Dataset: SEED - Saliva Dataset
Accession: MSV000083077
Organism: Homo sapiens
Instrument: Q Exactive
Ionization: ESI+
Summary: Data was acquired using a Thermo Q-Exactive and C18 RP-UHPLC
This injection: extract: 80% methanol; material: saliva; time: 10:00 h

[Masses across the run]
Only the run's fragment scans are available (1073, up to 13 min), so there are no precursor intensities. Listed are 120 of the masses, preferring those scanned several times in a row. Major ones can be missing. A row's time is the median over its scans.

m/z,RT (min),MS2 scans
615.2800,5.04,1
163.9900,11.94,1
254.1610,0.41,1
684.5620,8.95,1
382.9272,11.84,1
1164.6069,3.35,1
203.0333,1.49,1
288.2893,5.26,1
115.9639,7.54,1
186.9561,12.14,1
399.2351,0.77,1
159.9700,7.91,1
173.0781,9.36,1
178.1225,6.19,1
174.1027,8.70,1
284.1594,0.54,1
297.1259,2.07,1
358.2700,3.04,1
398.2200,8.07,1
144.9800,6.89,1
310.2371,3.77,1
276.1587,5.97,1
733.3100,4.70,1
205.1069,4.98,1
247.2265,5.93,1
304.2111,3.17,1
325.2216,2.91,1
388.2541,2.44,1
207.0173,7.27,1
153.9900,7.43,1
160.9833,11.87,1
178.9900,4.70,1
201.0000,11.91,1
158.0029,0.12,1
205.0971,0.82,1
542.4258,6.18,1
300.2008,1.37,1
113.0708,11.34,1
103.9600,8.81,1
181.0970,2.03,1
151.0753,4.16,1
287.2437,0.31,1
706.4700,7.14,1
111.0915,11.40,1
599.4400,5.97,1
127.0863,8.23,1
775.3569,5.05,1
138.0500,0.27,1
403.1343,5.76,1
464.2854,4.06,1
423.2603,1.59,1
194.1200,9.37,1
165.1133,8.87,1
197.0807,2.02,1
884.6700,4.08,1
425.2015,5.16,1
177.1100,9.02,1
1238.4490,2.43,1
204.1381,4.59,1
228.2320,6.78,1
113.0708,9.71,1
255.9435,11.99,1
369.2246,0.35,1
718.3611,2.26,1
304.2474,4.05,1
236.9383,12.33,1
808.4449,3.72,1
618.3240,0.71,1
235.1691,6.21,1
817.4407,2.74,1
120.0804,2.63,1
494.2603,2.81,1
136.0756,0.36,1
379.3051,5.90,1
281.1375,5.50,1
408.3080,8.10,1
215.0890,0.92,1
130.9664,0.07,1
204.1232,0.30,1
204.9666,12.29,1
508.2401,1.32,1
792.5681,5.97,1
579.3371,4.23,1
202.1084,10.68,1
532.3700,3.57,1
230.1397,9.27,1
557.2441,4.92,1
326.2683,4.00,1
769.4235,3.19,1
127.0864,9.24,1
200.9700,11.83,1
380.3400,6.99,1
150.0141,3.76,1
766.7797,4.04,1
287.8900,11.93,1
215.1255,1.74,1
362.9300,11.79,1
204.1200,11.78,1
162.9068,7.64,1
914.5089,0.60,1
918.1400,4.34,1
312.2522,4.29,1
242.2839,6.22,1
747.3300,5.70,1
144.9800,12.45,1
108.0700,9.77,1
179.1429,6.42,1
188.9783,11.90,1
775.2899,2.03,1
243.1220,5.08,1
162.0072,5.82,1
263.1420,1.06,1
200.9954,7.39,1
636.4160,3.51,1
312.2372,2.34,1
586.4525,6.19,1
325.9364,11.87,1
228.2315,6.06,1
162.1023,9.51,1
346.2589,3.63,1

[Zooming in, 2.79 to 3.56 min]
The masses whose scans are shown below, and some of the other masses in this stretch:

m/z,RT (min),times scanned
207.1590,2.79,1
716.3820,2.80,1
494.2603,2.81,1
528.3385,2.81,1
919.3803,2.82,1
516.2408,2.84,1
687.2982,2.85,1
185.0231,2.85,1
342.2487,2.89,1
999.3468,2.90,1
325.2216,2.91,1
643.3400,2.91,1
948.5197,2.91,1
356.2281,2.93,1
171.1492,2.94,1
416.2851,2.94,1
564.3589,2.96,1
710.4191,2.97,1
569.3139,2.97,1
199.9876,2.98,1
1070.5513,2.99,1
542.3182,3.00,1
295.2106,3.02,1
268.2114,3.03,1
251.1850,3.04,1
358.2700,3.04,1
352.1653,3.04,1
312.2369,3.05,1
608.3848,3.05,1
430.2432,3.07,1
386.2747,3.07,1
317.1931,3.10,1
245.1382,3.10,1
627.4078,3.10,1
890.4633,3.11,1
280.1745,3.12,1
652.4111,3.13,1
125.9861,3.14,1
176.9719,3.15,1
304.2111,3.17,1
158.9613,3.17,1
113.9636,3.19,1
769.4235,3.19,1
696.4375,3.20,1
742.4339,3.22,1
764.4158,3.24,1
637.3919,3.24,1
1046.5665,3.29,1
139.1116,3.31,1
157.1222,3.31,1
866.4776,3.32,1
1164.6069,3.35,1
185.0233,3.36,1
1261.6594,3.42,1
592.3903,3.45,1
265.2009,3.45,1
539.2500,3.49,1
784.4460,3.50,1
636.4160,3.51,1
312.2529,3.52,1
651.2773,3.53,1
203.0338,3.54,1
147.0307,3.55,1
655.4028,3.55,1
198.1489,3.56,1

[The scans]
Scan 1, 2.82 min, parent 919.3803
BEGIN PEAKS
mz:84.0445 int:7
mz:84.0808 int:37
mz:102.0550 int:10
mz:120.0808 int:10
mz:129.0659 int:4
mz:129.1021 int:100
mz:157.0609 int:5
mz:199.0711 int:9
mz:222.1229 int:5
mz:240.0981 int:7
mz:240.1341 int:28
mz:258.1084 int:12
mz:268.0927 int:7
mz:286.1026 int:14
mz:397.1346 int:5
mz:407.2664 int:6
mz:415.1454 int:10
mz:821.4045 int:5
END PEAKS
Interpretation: Ion formula probably C37H60N8O17P+. Confidence 0.61.
Assigned peaks:
- 84.0445: C4H6NO+
- 84.0808: C5H10N+
- 102.0550: C4H8NO2+
- 120.0808: C8H10N+
- 129.1021: C6H13N2O+
- 157.0609: C6H9N2O3+
- 821.4045: C37H57N8O13+ loss of H3PO4

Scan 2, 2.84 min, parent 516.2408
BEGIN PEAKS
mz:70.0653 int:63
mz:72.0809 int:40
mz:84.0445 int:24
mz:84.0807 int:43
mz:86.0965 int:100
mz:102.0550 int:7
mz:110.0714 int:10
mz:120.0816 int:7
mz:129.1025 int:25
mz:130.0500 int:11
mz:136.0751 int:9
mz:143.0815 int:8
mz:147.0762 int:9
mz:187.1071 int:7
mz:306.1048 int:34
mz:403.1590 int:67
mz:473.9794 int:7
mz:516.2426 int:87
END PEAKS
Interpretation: C23H35N5NaO7+; most likely C23H35N5O7 as [M+Na]+. No structure assigned. Confidence 0.86. Class: Polypeptides. This scan alone may not settle the call.
Assigned peaks:
- 70.0653: C4H8N+
- 72.0809: C4H10N+
- 84.0445: C4H6NO+
- 84.0807: C5H10N+
- 86.0965: C5H12N+
- 102.0550: C4H8NO2+
- 110.0714: C5H8N3+
- 120.0816: C8H10N+
- 129.1025: C6H13N2O+
- 130.0500: C5H8NO3+
- 136.0751: C8H10NO+
- 143.0815: C6H11N2O2+
- 147.0762: C5H11N2O3+
- 187.1071: C8H15N2O3+
- 516.2426: C23H35N5NaO7+ (precursor)

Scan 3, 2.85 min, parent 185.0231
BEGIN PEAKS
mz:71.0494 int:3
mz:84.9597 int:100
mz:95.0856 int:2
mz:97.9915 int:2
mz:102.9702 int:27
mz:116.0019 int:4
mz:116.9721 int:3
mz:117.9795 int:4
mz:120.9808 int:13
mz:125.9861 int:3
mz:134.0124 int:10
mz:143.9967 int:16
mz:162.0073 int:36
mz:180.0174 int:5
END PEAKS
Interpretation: Likely calcium adduct ion: CaC5H9N2O3+. Confidence 0.93.

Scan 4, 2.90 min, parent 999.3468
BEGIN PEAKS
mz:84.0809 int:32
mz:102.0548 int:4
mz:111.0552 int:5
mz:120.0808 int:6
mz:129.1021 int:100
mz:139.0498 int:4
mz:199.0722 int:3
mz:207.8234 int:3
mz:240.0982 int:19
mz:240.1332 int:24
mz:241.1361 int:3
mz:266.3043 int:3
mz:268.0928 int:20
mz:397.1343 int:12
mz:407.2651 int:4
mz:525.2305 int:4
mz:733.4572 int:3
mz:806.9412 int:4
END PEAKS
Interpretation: Small ions: 120.0808 C8H10N+, 84.0809 C5H10N+. Often a marker: 84.0809 (lysine or pipecolate immonium); isomers are possible.

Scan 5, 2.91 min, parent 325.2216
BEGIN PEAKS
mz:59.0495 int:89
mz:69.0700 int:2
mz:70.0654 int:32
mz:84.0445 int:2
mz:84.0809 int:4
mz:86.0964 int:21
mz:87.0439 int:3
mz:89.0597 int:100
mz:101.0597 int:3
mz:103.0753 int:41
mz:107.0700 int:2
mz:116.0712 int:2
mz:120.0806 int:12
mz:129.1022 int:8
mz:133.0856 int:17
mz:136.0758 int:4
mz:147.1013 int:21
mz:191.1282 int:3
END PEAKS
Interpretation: Small ions: 120.0806 C8H10N+, 89.0597 C4H9O2+, 86.0964 C5H12N+, 70.0654 C4H8N+, 59.0495 C3H7O+. Often a marker: 89.0597 (polyethylene glycol unit), 86.0964 (leucine or isoleucine immonium), 70.0654 (proline immonium); isomers are possible.

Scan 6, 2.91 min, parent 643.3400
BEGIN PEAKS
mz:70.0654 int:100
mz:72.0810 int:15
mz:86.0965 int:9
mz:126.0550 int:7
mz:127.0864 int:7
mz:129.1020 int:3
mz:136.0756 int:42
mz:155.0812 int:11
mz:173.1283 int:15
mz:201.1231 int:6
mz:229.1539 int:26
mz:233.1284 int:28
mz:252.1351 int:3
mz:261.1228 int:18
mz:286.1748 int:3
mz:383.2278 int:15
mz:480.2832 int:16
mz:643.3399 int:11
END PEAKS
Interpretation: Small ions: 86.0965 C5H12N+, 72.0810 C4H10N+, 70.0654 C4H8N+. Often a marker: 70.0654 (proline immonium); isomers are possible.

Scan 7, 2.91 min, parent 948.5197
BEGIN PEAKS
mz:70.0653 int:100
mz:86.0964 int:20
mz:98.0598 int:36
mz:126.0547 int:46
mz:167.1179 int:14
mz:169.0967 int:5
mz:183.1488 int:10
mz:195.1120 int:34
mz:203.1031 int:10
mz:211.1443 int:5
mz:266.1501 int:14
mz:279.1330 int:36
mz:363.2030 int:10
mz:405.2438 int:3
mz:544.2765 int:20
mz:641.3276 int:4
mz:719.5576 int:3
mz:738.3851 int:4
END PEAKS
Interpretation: Small ions: 86.0964 C5H12N+, 70.0653 C4H8N+. Often a marker: 86.0964 (leucine or isoleucine immonium), 70.0653 (proline immonium); isomers are possible.

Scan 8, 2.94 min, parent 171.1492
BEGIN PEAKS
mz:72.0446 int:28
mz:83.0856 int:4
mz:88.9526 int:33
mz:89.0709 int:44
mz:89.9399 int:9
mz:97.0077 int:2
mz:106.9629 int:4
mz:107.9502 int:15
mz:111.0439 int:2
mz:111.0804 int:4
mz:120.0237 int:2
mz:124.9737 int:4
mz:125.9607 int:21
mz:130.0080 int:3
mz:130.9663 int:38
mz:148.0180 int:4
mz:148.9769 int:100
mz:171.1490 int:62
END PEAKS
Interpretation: Ion formula probably C9H19N2O+. Some main peaks are unassigned, so the spectrum may be mixed.

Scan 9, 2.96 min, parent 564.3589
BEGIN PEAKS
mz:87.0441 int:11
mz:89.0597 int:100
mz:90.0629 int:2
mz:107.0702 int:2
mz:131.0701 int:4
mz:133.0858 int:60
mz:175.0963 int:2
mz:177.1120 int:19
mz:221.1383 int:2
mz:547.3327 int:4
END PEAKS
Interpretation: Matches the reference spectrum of dodecaethylene glycol. Formula C24H50O13, ion [M+NH4]+, structure OCCOCCOCCOCCOCCOCCOCCOCCOCCOCCOCCOCCO.
Assigned peaks:
- 87.0441: C4H7O2+
- 89.0597: C4H9O2+ (*CCOCCO)
- 131.0701: C6H11O3+
- 133.0858: C6H13O3+ (*CCOCCOCCO)
- 175.0963: C8H15O4+
- 177.1120: C8H17O4+ (*CCOCCOCCOCCO)
- 221.1383: C10H21O5+ (*CCOCCOCCOCCOCCO)
- 547.3327: C24H51O13+ loss of NH3

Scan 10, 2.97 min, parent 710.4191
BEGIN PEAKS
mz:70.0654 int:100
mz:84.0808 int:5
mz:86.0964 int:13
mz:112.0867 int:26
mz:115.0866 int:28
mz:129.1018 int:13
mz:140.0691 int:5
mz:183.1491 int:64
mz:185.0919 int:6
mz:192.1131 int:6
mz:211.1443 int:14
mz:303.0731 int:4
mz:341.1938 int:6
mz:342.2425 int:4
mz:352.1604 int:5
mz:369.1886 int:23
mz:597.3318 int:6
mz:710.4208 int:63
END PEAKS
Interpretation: Small ions: 115.0866 C5H11N2O+, 112.0867 C5H10N3+, 86.0964 C5H12N+, 84.0808 C5H10N+, 70.0654 C4H8N+. Often a marker: 70.0654 (proline immonium); isomers are possible.

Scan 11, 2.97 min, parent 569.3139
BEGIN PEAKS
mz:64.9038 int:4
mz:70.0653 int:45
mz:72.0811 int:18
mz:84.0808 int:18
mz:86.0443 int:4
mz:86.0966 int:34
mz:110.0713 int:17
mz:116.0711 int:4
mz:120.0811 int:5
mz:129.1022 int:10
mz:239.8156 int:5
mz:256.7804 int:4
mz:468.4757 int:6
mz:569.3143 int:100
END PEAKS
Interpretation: Elutes with scan 9, and together they fit one molecule, C24H50O13, as [M+NH4]+ there and [M+Na]+ here. Going by this scan only: Small ions: 120.0811 C8H10N+, 116.0711 C5H10NO2+, 86.0966 C5H12N+, 84.0808 C5H10N+, 72.0811 C4H10N+, 70.0653 C4H8N+. Often a marker: 86.0966 (leucine or isoleucine immonium), 84.0808 (lysine or pipecolate immonium), 70.0653 (proline immonium); isomers are possible.

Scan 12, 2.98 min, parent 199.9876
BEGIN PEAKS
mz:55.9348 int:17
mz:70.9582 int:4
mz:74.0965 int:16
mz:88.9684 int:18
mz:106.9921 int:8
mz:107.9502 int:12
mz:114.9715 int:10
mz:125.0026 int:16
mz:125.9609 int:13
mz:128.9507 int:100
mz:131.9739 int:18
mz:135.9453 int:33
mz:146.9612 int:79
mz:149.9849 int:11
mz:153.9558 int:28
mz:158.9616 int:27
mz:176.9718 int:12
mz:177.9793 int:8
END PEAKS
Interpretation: Reads as inorganic or metal-containing ion. Confidence 0.80.

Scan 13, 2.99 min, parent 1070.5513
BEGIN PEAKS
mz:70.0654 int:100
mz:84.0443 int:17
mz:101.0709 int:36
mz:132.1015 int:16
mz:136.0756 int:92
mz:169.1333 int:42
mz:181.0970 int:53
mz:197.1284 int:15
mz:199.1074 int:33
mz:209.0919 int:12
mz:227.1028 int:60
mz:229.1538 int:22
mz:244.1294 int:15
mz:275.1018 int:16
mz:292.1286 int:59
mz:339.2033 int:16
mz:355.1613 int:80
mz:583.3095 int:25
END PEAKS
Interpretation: Small ions: 101.0709 C4H9N2O+, 84.0443 C4H6NO+, 70.0654 C4H8N+. Often a marker: 84.0443 (glutamate or glutamine fragment), 70.0654 (proline immonium); isomers are possible.

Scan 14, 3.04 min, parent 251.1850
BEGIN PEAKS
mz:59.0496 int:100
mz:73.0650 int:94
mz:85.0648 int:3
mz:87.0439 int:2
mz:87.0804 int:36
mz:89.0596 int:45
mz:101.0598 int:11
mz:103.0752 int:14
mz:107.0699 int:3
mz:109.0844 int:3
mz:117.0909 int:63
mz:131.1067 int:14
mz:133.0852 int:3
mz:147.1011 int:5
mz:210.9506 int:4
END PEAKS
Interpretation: Composition C12H27O5+; not identified further. Confidence 1.00. Class: Organooxygen compounds.
Assigned peaks:
- 59.0496: C3H7O+
- 73.0650: C4H9O+
- 87.0804: C5H11O+
- 89.0596: C4H9O2+
- 101.0598: C5H9O2+
- 103.0752: C5H11O2+
- 117.0909: C6H13O2+
- 131.1067: C7H15O2+
- 147.1011: C7H15O3+

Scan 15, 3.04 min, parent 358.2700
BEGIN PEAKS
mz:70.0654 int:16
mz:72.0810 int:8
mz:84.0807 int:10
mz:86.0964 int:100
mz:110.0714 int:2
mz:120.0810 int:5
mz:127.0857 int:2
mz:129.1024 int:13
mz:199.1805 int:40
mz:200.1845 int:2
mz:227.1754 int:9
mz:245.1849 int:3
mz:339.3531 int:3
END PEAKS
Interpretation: C18H36N3O4+; most likely C18H35N3O4 as [M+H]+. No structure assigned. Confidence 0.96.
Assigned peaks:
- 70.0654: C4H8N+
- 72.0810: C4H10N+
- 84.0807: C5H10N+
- 86.0964: C5H12N+
- 120.0810: C8H10N+
- 129.1024: C6H13N2O+
- 199.1805: C11H23N2O+
- 227.1754: C12H23N2O2+
Ranked candidates for C18H35N3O4 [M+H]+:
- 0.15 Leu-leu-leu, CC(C)CC(N)C(=O)NC(CC(C)C)C(=O)NC(CC(C)C)C(=O)O
- 0.04 Ile-Ile-Ile, CCC(C)C(N)C(=O)NC(C(=O)NC(C(=O)O)C(C)CC)C(C)CC
- 0.81 none of these

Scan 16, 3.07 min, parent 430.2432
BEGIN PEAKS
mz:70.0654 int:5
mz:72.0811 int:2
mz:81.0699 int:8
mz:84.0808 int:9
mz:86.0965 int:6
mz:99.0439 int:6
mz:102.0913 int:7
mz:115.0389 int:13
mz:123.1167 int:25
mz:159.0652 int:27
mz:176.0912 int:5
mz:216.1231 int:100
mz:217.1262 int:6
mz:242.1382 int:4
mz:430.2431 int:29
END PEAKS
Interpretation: Likely COC(=O)CCC(=O)OCCN1C(C)(C)CC(OC(=O)CCC(=O)OC)CC1(C)C (C21H35NO8, [M+H]+). Confidence 0.78. Class: Carboxylic acids and derivatives.
Assigned peaks:
- 70.0654: C4H8N+
- 81.0699: C6H9+
- 84.0808: C5H10N+ tetrahydropyridinium (piperidine type)
- 86.0965: C5H12N+
- 99.0439: C5H7O2+
- 102.0913: C5H12NO+
- 115.0389: C5H7O3+ (*C(=O)CCC(=O)OC)
- 123.1167: C9H15+
- 159.0652: C7H11O4+ (*CCOC(=O)CCC(=O)OC)
- 176.0912: C7H14NO4+
- 216.1231: C10H18NO4+
- 430.2431: C21H36NO8+ (precursor)
Ranked candidates for C21H35NO8 [M+H]+:
- 0.78 COC(=O)CCC(=O)OCCN1C(C)(C)CC(OC(=O)CCC(=O)OC)CC1(C)C
- 0.22 none of these

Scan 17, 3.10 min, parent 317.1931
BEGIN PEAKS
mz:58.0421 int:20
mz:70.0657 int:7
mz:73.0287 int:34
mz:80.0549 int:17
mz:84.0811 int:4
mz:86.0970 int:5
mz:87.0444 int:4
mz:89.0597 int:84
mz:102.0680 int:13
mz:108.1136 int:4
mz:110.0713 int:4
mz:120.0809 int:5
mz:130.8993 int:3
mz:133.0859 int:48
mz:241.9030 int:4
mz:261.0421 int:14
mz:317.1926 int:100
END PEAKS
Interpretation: C14H30NaO6+; most likely C14H30O6 as [M+Na]+. No structure assigned. This ion alone may not settle the call. Confidence 0.79.
Assigned peaks:
- 73.0287: C3H5O2+
- 87.0444: C4H7O2+
- 89.0597: C4H9O2+
- 133.0859: C6H13O3+
- 317.1926: C14H30NaO6+ (precursor)

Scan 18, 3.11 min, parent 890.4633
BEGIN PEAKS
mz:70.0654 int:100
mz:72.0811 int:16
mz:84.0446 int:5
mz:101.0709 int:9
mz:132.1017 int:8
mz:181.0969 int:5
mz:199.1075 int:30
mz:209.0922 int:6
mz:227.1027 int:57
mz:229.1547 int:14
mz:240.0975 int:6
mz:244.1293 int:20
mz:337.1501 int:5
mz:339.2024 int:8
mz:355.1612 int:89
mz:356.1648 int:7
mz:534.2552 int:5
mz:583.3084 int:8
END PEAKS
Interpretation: Small ions: 101.0709 C4H9N2O+, 84.0446 C4H6NO+, 72.0811 C4H10N+, 70.0654 C4H8N+. Often a marker: 70.0654 (proline immonium); isomers are possible.

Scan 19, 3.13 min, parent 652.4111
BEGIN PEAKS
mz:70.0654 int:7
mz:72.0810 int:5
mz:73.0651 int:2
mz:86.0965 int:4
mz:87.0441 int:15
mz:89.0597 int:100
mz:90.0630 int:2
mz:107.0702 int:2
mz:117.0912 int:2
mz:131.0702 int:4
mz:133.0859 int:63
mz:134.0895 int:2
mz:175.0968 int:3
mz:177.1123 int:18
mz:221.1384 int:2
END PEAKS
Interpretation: Ion formula probably C28H62NO15+. Confidence 0.90. Class: Organooxygen compounds.
Assigned peaks:
- 87.0441: C4H7O2+
- 89.0597: C4H9O2+
- 131.0702: C6H11O3+
- 133.0859: C6H13O3+
- 177.1123: C8H17O4+

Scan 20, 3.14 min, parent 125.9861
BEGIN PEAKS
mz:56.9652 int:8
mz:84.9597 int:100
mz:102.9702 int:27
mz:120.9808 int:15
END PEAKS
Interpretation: Likely calcium adduct ion: CaC3H4NO2+. Confidence 0.65.

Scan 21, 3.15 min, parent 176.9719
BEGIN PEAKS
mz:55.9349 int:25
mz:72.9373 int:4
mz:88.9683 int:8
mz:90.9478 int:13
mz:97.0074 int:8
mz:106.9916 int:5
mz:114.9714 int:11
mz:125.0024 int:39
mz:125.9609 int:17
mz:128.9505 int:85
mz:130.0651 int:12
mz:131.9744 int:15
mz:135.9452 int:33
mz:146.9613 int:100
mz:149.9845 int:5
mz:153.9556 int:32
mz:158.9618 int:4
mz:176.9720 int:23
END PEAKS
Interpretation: Reads as inorganic or metal-containing ion. Confidence 0.80.

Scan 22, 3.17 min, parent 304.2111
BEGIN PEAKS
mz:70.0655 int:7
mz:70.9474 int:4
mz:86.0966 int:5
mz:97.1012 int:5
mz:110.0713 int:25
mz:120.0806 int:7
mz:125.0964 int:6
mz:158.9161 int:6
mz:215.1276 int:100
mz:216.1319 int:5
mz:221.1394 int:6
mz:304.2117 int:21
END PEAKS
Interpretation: C15H30NO5+; most likely C15H30NO5 as [M]+. No structure assigned. This scan alone may not settle the call. Confidence 0.74.
Assigned peaks:
- 70.0655: C4H8N+
- 86.0966: C5H12N+
- 97.1012: C7H13+
- 120.0806: C8H10N+
- 125.0964: C8H13O+
- 215.1276: C11H19O4+ loss of C4H11NO
- 221.1394: C10H21O5+ loss of C5H9N
- 304.2117: C15H30NO5+ (precursor)
Ranked candidates for C15H30NO5 [M]+:
- 0.13 C[N+](C)(CCO)CCOC(=O)CCCCCCCC(=O)O (in silico)
- 0.87 none of these

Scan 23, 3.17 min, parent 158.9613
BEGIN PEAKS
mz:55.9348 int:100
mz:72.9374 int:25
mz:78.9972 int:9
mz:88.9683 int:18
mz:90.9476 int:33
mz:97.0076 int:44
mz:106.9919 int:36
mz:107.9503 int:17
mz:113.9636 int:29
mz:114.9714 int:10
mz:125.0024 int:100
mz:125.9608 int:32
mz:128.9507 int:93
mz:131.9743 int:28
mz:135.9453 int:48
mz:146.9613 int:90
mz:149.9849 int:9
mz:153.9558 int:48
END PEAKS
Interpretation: Reads as salt cluster ion. Confidence 0.80.

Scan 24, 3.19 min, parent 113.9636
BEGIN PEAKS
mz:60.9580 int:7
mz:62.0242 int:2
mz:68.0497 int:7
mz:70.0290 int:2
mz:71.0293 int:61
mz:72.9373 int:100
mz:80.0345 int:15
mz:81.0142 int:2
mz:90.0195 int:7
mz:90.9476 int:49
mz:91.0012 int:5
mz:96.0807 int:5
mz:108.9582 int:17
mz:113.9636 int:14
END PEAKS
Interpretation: Likely iron adduct ion: FeC2H4NO+. Confidence 0.97.

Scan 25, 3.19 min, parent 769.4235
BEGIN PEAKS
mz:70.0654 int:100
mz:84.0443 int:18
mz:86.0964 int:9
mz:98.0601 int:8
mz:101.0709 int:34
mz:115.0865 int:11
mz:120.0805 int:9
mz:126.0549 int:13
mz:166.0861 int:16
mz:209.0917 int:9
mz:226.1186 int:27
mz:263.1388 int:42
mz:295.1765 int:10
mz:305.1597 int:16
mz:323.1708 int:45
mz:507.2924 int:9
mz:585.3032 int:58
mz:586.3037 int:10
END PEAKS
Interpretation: C38H57N8O9+; most likely C38H56N8O9 as [M+H]+. No structure assigned. Confidence 0.83.
Assigned peaks:
- 70.0654: C4H8N+
- 84.0443: C4H6NO+
- 86.0964: C5H12N+
- 98.0601: C5H8NO+
- 101.0709: C4H9N2O+
- 115.0865: C5H11N2O+
- 120.0805: C8H10N+
- 126.0549: C6H8NO2+
- 166.0861: C9H12NO2+
- 209.0917: C10H13N2O3+
- 226.1186: C10H16N3O3+
- 263.1388: C14H19N2O3+

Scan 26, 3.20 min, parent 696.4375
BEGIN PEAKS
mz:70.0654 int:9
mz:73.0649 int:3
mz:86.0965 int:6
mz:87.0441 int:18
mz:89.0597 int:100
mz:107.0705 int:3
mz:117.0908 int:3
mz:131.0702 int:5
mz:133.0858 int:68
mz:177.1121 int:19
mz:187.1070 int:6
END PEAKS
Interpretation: Likely HO-PEG15-OH, OCCOCCOCCOCCOCCOCCOCCOCCOCCOCCOCCOCCOCCOCCOCCO (C30H62O16, [M+NH4]+). Confidence 0.88.
Assigned peaks:
- 87.0441: C4H7O2+
- 89.0597: C4H9O2+ (*CCOCCO)
- 131.0702: C6H11O3+
- 133.0858: C6H13O3+ (*CCOCCOCCO)
- 177.1121: C8H17O4+ (*CCOCCOCCOCCO)
Ranked candidates for C30H62O16 [M+NH4]+:
- 0.88 HO-PEG15-OH, OCCOCCOCCOCCOCCOCCOCCOCCOCCOCCOCCOCCOCCOCCOCCO
- 0.12 none of these

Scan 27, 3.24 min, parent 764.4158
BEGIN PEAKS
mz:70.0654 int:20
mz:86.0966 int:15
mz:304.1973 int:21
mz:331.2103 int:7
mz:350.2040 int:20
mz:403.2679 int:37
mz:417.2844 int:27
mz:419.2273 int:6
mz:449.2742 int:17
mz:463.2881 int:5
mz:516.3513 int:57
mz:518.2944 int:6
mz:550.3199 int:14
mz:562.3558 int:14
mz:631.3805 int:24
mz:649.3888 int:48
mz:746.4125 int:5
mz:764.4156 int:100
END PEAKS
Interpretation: C34H59N7NaO11+; most likely C34H59N7O11 as [M+Na]+. No structure assigned. Confidence 0.80.
Assigned peaks:
- 70.0654: C4H8N+
- 86.0966: C5H12N+
- 764.4156: C34H59N7NaO11+ (precursor)

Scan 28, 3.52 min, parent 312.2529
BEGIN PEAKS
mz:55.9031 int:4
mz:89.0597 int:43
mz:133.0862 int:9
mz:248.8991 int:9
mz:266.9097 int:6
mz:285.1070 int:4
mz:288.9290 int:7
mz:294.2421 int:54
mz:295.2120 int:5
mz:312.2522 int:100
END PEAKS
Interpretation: Composition C18H34NO3+; not identified further. Confidence 0.93.
Assigned peaks:
- 294.2421: C18H32NO2+ loss of H2O
- 312.2522: C18H34NO3+ (precursor)

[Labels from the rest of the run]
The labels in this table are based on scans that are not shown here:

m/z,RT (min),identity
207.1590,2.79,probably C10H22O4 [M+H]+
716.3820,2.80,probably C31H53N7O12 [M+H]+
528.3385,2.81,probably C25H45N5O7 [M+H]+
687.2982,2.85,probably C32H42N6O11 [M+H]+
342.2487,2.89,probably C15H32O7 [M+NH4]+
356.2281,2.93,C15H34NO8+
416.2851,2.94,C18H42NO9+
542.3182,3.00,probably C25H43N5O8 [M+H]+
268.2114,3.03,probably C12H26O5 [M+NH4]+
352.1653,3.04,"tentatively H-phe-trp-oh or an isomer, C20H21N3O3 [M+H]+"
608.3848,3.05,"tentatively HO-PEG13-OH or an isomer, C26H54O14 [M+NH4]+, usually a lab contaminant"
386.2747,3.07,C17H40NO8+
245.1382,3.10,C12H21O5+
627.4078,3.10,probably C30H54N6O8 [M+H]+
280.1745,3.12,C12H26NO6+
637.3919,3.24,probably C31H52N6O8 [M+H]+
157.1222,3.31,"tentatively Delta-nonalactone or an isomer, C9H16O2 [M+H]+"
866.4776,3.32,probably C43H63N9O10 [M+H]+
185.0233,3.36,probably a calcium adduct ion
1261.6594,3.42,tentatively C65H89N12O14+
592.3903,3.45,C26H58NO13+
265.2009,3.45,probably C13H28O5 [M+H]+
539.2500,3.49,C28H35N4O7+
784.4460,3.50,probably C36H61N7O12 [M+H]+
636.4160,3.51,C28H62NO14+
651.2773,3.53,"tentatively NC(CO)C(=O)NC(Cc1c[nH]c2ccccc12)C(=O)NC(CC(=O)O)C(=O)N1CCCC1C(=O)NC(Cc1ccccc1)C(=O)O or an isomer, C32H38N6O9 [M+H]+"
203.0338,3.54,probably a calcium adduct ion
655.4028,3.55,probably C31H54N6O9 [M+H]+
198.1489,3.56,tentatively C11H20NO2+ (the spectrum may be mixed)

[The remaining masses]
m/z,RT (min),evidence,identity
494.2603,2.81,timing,probably [M+H]+ of the molecule that gives 516.2408 (C23H35N5O7)
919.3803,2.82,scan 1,tentatively C37H60N8O17P+
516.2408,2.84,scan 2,probably C23H35N5O7 [M+Na]+
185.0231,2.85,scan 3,probably a calcium adduct ion
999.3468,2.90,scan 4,unknown
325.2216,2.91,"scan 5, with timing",probably [M+H]+ of the molecule that gives 342.2487 (C15H32O7)
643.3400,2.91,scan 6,unknown
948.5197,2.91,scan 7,unknown
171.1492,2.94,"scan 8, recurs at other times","tentatively C9H19N2O+ (the spectrum may be mixed) (perhaps background, or a peak's tail)"
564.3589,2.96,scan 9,"putatively dodecaethylene glycol, C24H50O13 [M+NH4]+, usually a lab contaminant"
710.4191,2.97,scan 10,unknown
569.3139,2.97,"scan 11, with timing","probably [M+Na]+ of the molecule that gives 564.3589 (putatively dodecaethylene glycol), usually a lab contaminant"
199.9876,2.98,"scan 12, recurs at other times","probably an inorganic or metal-containing ion (perhaps background, or a peak's tail)"
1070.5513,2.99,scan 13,unknown
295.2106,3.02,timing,probably [M+H]+ of the molecule that gives 317.1931 (C14H30O6)
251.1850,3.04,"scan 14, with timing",probably [M+H]+ of the molecule that gives 268.2114 (C12H26O5)
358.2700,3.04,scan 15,probably C18H35N3O4 [M+H]+
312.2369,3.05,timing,probably [M+NH4]+ of the molecule that gives 317.1931 (C14H30O6)
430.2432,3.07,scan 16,"likely COC(=O)CCC(=O)OCCN1C(C)(C)CC(OC(=O)CCC(=O)OC)CC1(C)C, C21H35NO8 [M+H]+, usually a lab contaminant"
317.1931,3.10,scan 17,probably C14H30O6 [M+Na]+
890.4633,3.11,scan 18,unknown
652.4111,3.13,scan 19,tentatively C28H62NO15+
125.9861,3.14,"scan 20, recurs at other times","probably a calcium adduct ion (perhaps background, or a peak's tail)"
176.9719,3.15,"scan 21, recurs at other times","probably an inorganic or metal-containing ion (perhaps background, or a peak's tail)"
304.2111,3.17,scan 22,probably C15H30NO5 [M]+
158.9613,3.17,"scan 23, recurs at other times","probably a salt cluster ion (perhaps background, or a peak's tail)"
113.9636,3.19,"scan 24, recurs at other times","probably an iron adduct ion (perhaps background, or a peak's tail)"
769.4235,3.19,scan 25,probably C38H56N8O9 [M+H]+
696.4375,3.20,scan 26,"likely HO-PEG15-OH, C30H62O16 [M+NH4]+, usually a lab contaminant"
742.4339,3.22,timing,probably [M+H]+ of the molecule that gives 764.4158 (C34H59N7O11)
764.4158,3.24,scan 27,probably C34H59N7O11 [M+Na]+
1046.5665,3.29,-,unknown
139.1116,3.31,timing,probably [M+H-H2O]+ of the molecule that gives 157.1222 (tentatively Delta-nonalactone or an isomer)
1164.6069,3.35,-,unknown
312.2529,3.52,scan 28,C18H34NO3+
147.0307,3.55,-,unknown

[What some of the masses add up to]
- At 2.84 min, 2 masses probably come from one molecule, C23H35N5O7: 516.2408 [M+Na]+ and 494.2603 [M+H]+.
- At 2.89 min, 2 masses probably come from one molecule, C15H32O7: 342.2487 [M+NH4]+ and 325.2216 [M+H]+.
- At 2.96 min, 2 masses probably come from one molecule, putatively dodecaethylene glycol (C24H50O13), usually a lab contaminant: 564.3589 [M+NH4]+ and 569.3139 [M+Na]+.
- At 3.03 min, 2 masses probably come from one molecule, C12H26O5: 268.2114 [M+NH4]+ and 251.1850 [M+H]+.
- At 3.10 min, 3 masses probably come from one molecule, C14H30O6: 317.1931 [M+Na]+, 295.2106 [M+H]+ and 312.2369 [M+NH4]+.
- At 3.24 min, 2 masses probably come from one molecule, C34H59N7O11: 764.4158 [M+Na]+ and 742.4339 [M+H]+.
- At 3.31 min, 2 masses probably come from one molecule, tentatively Delta-nonalactone or an isomer (C9H16O2): 157.1222 [M+H]+ and 139.1116 [M+H-H2O]+.